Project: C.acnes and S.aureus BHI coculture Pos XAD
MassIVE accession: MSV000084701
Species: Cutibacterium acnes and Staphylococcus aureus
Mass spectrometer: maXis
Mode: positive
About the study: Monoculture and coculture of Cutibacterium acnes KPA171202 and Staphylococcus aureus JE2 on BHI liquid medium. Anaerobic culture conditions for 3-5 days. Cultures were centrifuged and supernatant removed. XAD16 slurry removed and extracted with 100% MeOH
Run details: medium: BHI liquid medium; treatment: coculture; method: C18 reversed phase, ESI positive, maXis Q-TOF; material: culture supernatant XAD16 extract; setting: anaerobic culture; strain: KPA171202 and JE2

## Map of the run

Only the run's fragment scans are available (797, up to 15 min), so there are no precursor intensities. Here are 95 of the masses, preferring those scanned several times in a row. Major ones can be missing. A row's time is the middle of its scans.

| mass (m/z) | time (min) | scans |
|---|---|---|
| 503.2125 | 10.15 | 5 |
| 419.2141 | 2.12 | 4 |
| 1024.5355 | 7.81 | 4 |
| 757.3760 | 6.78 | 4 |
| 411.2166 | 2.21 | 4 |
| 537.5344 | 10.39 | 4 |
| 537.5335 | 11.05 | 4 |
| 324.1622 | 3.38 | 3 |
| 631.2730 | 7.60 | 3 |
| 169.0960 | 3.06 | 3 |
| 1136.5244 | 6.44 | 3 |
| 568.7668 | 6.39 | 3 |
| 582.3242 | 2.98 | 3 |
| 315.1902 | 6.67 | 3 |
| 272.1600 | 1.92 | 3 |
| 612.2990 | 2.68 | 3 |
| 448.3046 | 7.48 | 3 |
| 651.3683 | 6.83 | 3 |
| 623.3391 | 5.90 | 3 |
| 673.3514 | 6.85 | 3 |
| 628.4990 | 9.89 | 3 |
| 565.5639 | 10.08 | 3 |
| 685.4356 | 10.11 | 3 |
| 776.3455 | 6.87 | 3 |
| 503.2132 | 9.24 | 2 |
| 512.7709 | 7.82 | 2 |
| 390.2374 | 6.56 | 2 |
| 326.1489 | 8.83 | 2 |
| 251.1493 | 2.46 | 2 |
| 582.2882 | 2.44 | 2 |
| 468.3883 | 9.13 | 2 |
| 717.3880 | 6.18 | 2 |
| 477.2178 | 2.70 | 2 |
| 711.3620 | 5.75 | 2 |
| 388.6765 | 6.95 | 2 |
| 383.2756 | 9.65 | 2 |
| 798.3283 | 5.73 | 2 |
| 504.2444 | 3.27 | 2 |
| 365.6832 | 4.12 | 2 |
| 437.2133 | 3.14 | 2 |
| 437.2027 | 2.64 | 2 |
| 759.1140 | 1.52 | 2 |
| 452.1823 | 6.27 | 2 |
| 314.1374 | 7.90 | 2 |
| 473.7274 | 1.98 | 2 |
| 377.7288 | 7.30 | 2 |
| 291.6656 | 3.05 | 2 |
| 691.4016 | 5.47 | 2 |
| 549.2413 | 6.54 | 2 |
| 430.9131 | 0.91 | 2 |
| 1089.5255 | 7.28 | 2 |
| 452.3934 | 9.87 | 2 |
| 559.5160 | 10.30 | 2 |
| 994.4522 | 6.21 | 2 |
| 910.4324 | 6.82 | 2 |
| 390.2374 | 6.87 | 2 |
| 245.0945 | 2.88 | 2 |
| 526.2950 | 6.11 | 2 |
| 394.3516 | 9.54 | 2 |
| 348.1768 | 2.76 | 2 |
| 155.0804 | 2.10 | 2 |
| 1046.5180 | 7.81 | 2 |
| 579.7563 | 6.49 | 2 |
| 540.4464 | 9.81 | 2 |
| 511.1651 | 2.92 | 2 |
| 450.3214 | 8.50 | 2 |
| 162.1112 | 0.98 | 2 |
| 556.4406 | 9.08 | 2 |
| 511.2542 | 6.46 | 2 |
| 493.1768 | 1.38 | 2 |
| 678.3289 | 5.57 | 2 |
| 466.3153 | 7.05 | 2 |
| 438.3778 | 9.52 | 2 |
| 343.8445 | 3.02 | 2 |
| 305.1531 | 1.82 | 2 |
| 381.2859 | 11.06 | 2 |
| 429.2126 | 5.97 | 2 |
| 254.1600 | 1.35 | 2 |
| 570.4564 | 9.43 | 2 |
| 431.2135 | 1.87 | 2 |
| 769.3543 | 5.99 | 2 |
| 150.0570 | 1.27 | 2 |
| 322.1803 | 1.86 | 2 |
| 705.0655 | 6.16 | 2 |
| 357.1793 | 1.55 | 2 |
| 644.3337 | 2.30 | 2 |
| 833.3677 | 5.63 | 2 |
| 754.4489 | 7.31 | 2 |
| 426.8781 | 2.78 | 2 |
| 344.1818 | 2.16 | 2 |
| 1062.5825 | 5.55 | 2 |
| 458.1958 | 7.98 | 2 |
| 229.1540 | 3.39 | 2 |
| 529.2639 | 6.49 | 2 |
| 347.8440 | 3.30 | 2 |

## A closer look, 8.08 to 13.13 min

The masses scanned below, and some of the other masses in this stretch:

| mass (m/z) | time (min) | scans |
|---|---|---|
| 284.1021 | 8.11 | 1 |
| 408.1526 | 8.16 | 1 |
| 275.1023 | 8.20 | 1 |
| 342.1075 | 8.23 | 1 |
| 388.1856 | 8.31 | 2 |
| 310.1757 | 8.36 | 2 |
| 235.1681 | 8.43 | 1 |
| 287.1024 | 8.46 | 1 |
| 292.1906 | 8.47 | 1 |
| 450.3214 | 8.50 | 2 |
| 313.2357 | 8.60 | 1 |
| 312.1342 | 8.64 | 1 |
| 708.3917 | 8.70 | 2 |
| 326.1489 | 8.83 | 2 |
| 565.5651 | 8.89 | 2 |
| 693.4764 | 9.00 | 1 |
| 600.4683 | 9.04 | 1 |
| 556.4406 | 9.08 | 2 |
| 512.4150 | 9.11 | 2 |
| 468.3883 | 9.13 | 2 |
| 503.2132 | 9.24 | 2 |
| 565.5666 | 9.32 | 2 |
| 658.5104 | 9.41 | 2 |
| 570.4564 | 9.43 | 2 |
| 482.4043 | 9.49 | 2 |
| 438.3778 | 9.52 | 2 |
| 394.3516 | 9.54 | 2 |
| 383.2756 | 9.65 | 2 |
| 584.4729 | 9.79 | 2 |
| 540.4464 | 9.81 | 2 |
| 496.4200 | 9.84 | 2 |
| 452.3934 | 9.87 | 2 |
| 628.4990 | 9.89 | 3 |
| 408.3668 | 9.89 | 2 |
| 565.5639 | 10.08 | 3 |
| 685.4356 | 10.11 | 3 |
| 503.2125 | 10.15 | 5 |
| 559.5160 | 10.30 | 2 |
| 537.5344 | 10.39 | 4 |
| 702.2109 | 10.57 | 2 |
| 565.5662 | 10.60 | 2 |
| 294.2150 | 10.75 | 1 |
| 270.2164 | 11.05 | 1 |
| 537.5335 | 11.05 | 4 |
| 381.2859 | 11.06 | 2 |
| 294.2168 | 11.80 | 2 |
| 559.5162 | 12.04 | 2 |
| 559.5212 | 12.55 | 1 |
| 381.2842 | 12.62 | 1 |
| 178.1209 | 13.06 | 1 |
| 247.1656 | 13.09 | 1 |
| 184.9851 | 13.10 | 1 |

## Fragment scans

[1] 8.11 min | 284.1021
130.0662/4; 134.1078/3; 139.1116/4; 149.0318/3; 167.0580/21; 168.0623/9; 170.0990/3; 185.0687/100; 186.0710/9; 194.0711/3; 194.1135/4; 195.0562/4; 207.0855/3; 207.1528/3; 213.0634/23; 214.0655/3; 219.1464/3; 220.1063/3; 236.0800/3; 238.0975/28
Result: C15H14N3O3+; most likely C15H13N3O3 as [M+H]+. No structure assigned. A better scan would help confirm this. Estimated probability 0.91.
Structure candidates for C15H13N3O3 [M+H]+, most likely first: 2-(9H-pyrido[3,4-b]indole-3-carbonylamino)propanoic acid, CC(NC(=O)c1cc2c(cn1)[nH]c1ccccc12)C(=O)O (26%) | CC(NC(=O)c1nccc2c1[nH]c1ccccc12)C(=O)O (in silico) (13%) | something else (61%)
Assigned peaks: 167.0580 = C11H7N2+ loss of C4H7NO3 | 185.0687 = C11H9N2O+ loss of C4H5NO2 | 213.0634 = C12H9N2O2+ loss of C3H5NO

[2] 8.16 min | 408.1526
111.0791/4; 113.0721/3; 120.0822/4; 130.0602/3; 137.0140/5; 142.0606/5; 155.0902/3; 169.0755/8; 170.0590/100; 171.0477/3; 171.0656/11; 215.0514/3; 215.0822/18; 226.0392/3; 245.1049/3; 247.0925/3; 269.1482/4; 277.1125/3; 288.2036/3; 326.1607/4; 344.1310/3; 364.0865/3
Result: C22H22N3O5+; most likely C22H21N3O5 as [M+H]+. No structure assigned. Estimated probability 0.77.
Assigned peaks: 142.0606 = C5H8N3O2+ | 169.0755 = C11H9N2+ | 170.0590 = C11H8NO+ | 171.0656 = C11H9NO+•

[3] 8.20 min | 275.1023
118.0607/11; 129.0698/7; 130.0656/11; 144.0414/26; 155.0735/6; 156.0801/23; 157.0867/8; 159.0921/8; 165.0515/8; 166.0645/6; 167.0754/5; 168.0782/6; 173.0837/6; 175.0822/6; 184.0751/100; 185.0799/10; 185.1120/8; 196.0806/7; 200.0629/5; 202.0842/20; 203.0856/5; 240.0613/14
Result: Formula candidates: C14H15N2O4+, score 0.80. Top candidate: [M+H]+ of C14H14N2O4. Assuming C14H15N2O4+: fragment formulas: 202.0842 C12H12NO2+, 184.0751 C12H10NO+, 166.0645 C12H8N+, 156.0801 C11H10N+, 129.0698 C10H9+.

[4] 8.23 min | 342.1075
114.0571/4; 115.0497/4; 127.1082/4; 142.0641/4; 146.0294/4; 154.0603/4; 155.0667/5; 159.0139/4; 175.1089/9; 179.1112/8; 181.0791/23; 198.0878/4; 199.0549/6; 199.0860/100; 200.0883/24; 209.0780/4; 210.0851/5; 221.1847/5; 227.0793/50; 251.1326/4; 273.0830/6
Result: C17H16N3O5+; most likely C17H15N3O5 as [M+H]+. No structure assigned. A better scan would help confirm this. Estimated probability 0.84.
Structure candidates for C17H15N3O5 [M+H]+, most likely first: Cc1nc(C(=O)NC(CC(=O)O)C(=O)O)cc2c1[nH]c1ccccc12 (in silico) (14%) | something else (86%)
Assigned peaks: 115.0497 = C4H7N2O2+ | 142.0641 = C10H8N+ | 154.0603 = C6H8N3O2+ loss of C11H8O3 | 199.0860 = C12H11N2O+ loss of C5H5NO4 | 210.0851 = C9H12N3O3+ loss of C8H4O2 | 227.0793 = C13H11N2O2+ loss of C4H5NO3

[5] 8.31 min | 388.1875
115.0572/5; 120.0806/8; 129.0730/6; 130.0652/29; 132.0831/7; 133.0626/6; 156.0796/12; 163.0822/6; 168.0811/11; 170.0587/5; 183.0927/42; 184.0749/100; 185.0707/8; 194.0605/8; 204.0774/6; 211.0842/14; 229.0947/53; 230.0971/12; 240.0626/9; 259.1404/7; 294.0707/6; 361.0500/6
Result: By mass alone: 156.0796 C11H10N+, 120.0806 C8H10N+.

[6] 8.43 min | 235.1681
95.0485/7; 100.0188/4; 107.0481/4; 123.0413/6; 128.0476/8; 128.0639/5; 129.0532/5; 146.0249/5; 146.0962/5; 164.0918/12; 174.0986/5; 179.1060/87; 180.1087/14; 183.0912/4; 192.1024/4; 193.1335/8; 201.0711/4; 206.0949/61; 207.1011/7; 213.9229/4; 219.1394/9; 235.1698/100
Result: Not annotated.

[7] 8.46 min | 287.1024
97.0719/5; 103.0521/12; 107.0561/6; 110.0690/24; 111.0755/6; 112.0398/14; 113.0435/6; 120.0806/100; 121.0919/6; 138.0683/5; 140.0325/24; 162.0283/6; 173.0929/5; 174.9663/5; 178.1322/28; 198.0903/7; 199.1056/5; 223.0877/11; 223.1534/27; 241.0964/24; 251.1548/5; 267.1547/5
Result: Losses from the precursor: CH2O2 to 241.0964. By mass alone: 140.0325 C6H6NO3+, 120.0806 C8H10N+.

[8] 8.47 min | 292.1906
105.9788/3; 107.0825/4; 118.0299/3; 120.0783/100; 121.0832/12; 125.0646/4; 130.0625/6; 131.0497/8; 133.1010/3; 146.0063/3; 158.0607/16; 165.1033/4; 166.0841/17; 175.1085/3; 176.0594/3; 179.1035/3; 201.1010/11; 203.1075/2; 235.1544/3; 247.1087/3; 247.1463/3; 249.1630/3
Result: Ion formula C17H26NO3+; adduct and structure open. A better scan would help confirm this.

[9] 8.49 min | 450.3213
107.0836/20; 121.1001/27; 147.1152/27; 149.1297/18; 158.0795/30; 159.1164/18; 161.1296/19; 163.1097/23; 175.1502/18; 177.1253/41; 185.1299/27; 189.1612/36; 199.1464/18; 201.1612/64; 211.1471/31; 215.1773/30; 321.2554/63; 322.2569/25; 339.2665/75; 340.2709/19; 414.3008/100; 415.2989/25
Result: Ion formula C26H44NO5+; adduct and structure open. Estimated probability 1.00. Class: Steroids and steroid derivatives.
Assigned peaks: 121.1001 = C9H13+ | 147.1152 = C11H15+ | 158.0795 = C7H12NO3+ | 159.1164 = C12H15+ | 163.1097 = C11H15O+ | 177.1253 = C12H17O+ | 185.1299 = C14H17+ | 189.1612 = C14H21+ | 199.1464 = C15H19+ | 201.1612 = C15H21+ | 211.1471 = C16H19+ | 215.1773 = C16H23+ | 321.2554 = C24H33+ | 339.2665 = C24H35O+

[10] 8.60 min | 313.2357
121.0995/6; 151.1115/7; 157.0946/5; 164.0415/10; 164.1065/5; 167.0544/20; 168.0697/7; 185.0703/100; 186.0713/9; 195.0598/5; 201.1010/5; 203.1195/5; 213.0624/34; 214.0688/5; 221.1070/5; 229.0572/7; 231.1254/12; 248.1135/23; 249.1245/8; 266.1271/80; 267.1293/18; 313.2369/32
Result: By mass alone: 151.1115 C10H15O+, 121.0995 C9H13+.

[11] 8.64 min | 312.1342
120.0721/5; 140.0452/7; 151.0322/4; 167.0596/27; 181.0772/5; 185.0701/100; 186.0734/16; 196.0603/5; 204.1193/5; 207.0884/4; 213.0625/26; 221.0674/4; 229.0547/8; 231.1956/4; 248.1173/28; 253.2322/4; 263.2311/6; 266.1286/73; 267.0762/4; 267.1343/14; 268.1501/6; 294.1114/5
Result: C17H18N3O3+; most likely C17H17N3O3 as [M+H]+. No structure assigned. A better scan would help confirm this. Estimated probability 0.93.
Structure candidates for C17H17N3O3 [M+H]+, most likely first: CC(C)C(NC(=O)c1cc2c(cn1)[nH]c1ccccc12)C(=O)O (28%) | CC(C)C(NC(=O)c1nccc2c1[nH]c1ccccc12)C(=O)O (in silico) (8%) | something else (64%)
Assigned peaks: 140.0452 = C5H6N3O2+ loss of C12H12O | 167.0596 = C11H7N2+ loss of C6H11NO3 | 185.0701 = C11H9N2O+ loss of C6H9NO2 | 248.1173 = C16H14N3+ loss of CH2O2 + H2O

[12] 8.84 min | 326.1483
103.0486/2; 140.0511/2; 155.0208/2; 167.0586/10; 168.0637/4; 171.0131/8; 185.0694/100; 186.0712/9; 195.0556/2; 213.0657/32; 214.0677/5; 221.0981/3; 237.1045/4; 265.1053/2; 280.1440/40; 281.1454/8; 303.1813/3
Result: C18H20N3O3+; most likely C18H19N3O3 as [M+H]+. No structure assigned. A better scan would help confirm this. Estimated probability 0.90.
Structure candidates for C18H19N3O3 [M+H]+, most likely first: CCC(C)C(NC(=O)c1cc2c(cn1)[nH]c1ccccc12)C(=O)O (9%) | CCC(C)C(NC(=O)c1nccc2c1[nH]c1ccccc12)C(=O)O (in silico) (8%) | CC(C)CC(NC(=O)c1cc2c(cn1)[nH]c1ccccc12)C(=O)O (4%) | something else (79%)
Assigned peaks: 167.0586 = C11H7N2+ loss of C7H13NO3 | 185.0694 = C11H9N2O+ loss of C7H11NO2 | 280.1440 = C17H18N3O+ loss of CH2O2

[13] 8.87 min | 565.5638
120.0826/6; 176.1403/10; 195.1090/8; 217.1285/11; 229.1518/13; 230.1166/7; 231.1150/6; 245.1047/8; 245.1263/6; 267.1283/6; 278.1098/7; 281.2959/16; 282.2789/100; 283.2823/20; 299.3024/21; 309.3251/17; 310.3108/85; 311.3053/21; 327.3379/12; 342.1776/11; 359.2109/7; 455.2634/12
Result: Ion formula C36H73N2O2+; adduct and structure open. A better scan would help confirm this.

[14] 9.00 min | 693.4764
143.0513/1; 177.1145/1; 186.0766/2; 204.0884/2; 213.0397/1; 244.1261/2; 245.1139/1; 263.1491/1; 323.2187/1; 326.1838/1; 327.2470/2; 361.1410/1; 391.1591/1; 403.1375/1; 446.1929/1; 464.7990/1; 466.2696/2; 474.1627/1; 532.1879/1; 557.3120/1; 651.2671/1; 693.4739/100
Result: Ion formula probably C34H70NaO12+. Another ion of the same compound would help confirm this.

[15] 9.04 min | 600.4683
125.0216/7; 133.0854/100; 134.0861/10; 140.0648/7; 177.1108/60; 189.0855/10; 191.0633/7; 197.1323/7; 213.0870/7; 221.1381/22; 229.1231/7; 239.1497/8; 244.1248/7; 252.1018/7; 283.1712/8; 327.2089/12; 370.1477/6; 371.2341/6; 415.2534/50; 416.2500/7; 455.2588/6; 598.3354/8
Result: Ion formula C30H66NO10+; adduct and structure open. Estimated probability 1.00. Class: Organooxygen compounds.
Assigned peaks: 125.0216 = C6H5O3+ | 133.0854 = C6H13O3+ | 177.1108 = C8H17O4+ | 221.1381 = C13H19NO2+• | 283.1712 = C12H27O7+

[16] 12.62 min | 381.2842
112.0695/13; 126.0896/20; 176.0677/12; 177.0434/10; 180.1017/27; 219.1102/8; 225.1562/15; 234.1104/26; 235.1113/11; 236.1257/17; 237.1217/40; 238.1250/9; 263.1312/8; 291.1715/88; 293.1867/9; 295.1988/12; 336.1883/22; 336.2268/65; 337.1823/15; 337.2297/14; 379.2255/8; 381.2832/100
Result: Ion formula probably C20H37N4O3+. A better scan would help confirm this.

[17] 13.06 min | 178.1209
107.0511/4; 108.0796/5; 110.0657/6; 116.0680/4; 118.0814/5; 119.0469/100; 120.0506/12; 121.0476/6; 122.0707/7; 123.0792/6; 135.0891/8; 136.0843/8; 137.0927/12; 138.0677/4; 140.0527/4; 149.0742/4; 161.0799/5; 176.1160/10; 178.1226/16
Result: Ion formula C11H16NO+; adduct and structure open. A better scan would help confirm this. Some main peaks are unassigned, so the spectrum may be mixed.

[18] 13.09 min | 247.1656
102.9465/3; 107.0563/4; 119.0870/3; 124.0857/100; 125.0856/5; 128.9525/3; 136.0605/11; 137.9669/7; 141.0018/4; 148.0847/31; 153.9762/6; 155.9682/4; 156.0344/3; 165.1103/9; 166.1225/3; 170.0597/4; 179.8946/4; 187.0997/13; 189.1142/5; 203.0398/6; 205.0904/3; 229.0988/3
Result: Ion formula probably C12H19N6+. A better scan would help confirm this. Estimated probability 0.84.
Assigned peaks: 124.0857 = C6H10N3+ loss of C6H9N3 | 136.0605 = C5H6N5+ loss of C7H13N

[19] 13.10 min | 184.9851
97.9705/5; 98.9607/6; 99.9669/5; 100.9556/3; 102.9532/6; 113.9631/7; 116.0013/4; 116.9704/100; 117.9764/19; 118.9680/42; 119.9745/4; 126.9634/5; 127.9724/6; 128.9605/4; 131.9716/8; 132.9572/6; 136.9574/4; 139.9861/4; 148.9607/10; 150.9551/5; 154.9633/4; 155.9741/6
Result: Reads as inorganic or metal-containing ion. Estimated probability 0.80.

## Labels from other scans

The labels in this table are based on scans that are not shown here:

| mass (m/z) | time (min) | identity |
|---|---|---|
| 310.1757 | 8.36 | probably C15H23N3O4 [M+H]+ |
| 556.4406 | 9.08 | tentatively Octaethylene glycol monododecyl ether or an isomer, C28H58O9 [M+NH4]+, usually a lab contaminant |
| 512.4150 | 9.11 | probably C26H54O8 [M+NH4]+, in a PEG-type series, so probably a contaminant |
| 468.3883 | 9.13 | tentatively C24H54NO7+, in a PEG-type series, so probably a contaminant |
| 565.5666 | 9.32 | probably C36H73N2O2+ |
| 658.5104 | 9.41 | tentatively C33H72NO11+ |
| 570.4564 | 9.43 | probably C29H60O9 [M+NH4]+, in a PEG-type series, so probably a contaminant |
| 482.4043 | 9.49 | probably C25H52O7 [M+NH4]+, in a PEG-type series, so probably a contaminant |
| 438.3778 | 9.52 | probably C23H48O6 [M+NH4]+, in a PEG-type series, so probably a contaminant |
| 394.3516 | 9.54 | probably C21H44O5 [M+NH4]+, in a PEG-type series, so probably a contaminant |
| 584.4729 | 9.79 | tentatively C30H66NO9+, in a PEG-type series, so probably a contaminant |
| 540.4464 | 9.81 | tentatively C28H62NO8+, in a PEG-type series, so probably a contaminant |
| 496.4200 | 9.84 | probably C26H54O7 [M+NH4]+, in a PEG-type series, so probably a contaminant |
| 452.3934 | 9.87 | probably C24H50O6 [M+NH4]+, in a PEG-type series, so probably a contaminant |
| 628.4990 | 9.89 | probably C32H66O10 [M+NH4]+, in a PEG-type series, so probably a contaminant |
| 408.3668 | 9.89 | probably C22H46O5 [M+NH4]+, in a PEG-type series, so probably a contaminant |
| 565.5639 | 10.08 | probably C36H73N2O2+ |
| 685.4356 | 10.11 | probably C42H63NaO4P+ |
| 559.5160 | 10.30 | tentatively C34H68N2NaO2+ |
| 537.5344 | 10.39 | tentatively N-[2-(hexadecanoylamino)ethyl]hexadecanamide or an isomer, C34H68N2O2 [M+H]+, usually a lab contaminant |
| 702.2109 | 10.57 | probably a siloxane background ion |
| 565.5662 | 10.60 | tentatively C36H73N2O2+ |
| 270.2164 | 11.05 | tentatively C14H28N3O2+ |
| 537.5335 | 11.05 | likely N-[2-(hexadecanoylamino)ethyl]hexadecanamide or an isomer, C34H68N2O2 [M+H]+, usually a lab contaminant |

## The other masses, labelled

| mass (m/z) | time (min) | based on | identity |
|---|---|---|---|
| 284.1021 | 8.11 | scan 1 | probably C15H13N3O3 [M+H]+ |
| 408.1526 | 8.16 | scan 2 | probably C22H21N3O5 [M+H]+ |
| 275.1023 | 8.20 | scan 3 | unlabelled |
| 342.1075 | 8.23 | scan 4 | probably C17H15N3O5 [M+H]+ |
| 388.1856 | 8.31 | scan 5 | unlabelled |
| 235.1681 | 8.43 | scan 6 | unlabelled |
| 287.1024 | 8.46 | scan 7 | unlabelled |
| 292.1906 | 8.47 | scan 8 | probably C17H26NO3+ |
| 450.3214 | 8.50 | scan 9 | C26H44NO5+ |
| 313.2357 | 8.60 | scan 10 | unlabelled |
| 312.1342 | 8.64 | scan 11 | probably C17H17N3O3 [M+H]+ |
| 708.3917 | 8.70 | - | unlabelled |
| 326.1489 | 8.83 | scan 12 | probably C18H19N3O3 [M+H]+ |
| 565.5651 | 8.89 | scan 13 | probably C36H73N2O2+ |
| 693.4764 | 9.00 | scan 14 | tentatively C34H70NaO12+ |
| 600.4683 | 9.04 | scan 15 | C30H66NO10+, in a PEG-type series, so probably a contaminant |
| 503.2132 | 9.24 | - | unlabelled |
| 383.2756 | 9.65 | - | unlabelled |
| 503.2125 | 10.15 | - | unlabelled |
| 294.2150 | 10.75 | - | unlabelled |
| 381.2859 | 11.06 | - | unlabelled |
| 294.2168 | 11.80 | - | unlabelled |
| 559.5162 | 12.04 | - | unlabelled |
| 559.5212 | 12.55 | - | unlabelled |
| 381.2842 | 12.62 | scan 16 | tentatively C20H37N4O3+ |
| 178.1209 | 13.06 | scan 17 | probably C11H16NO+ (the spectrum may be mixed) |
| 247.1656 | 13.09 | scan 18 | tentatively C12H19N6+ |
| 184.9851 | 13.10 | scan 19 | probably an inorganic or metal-containing ion |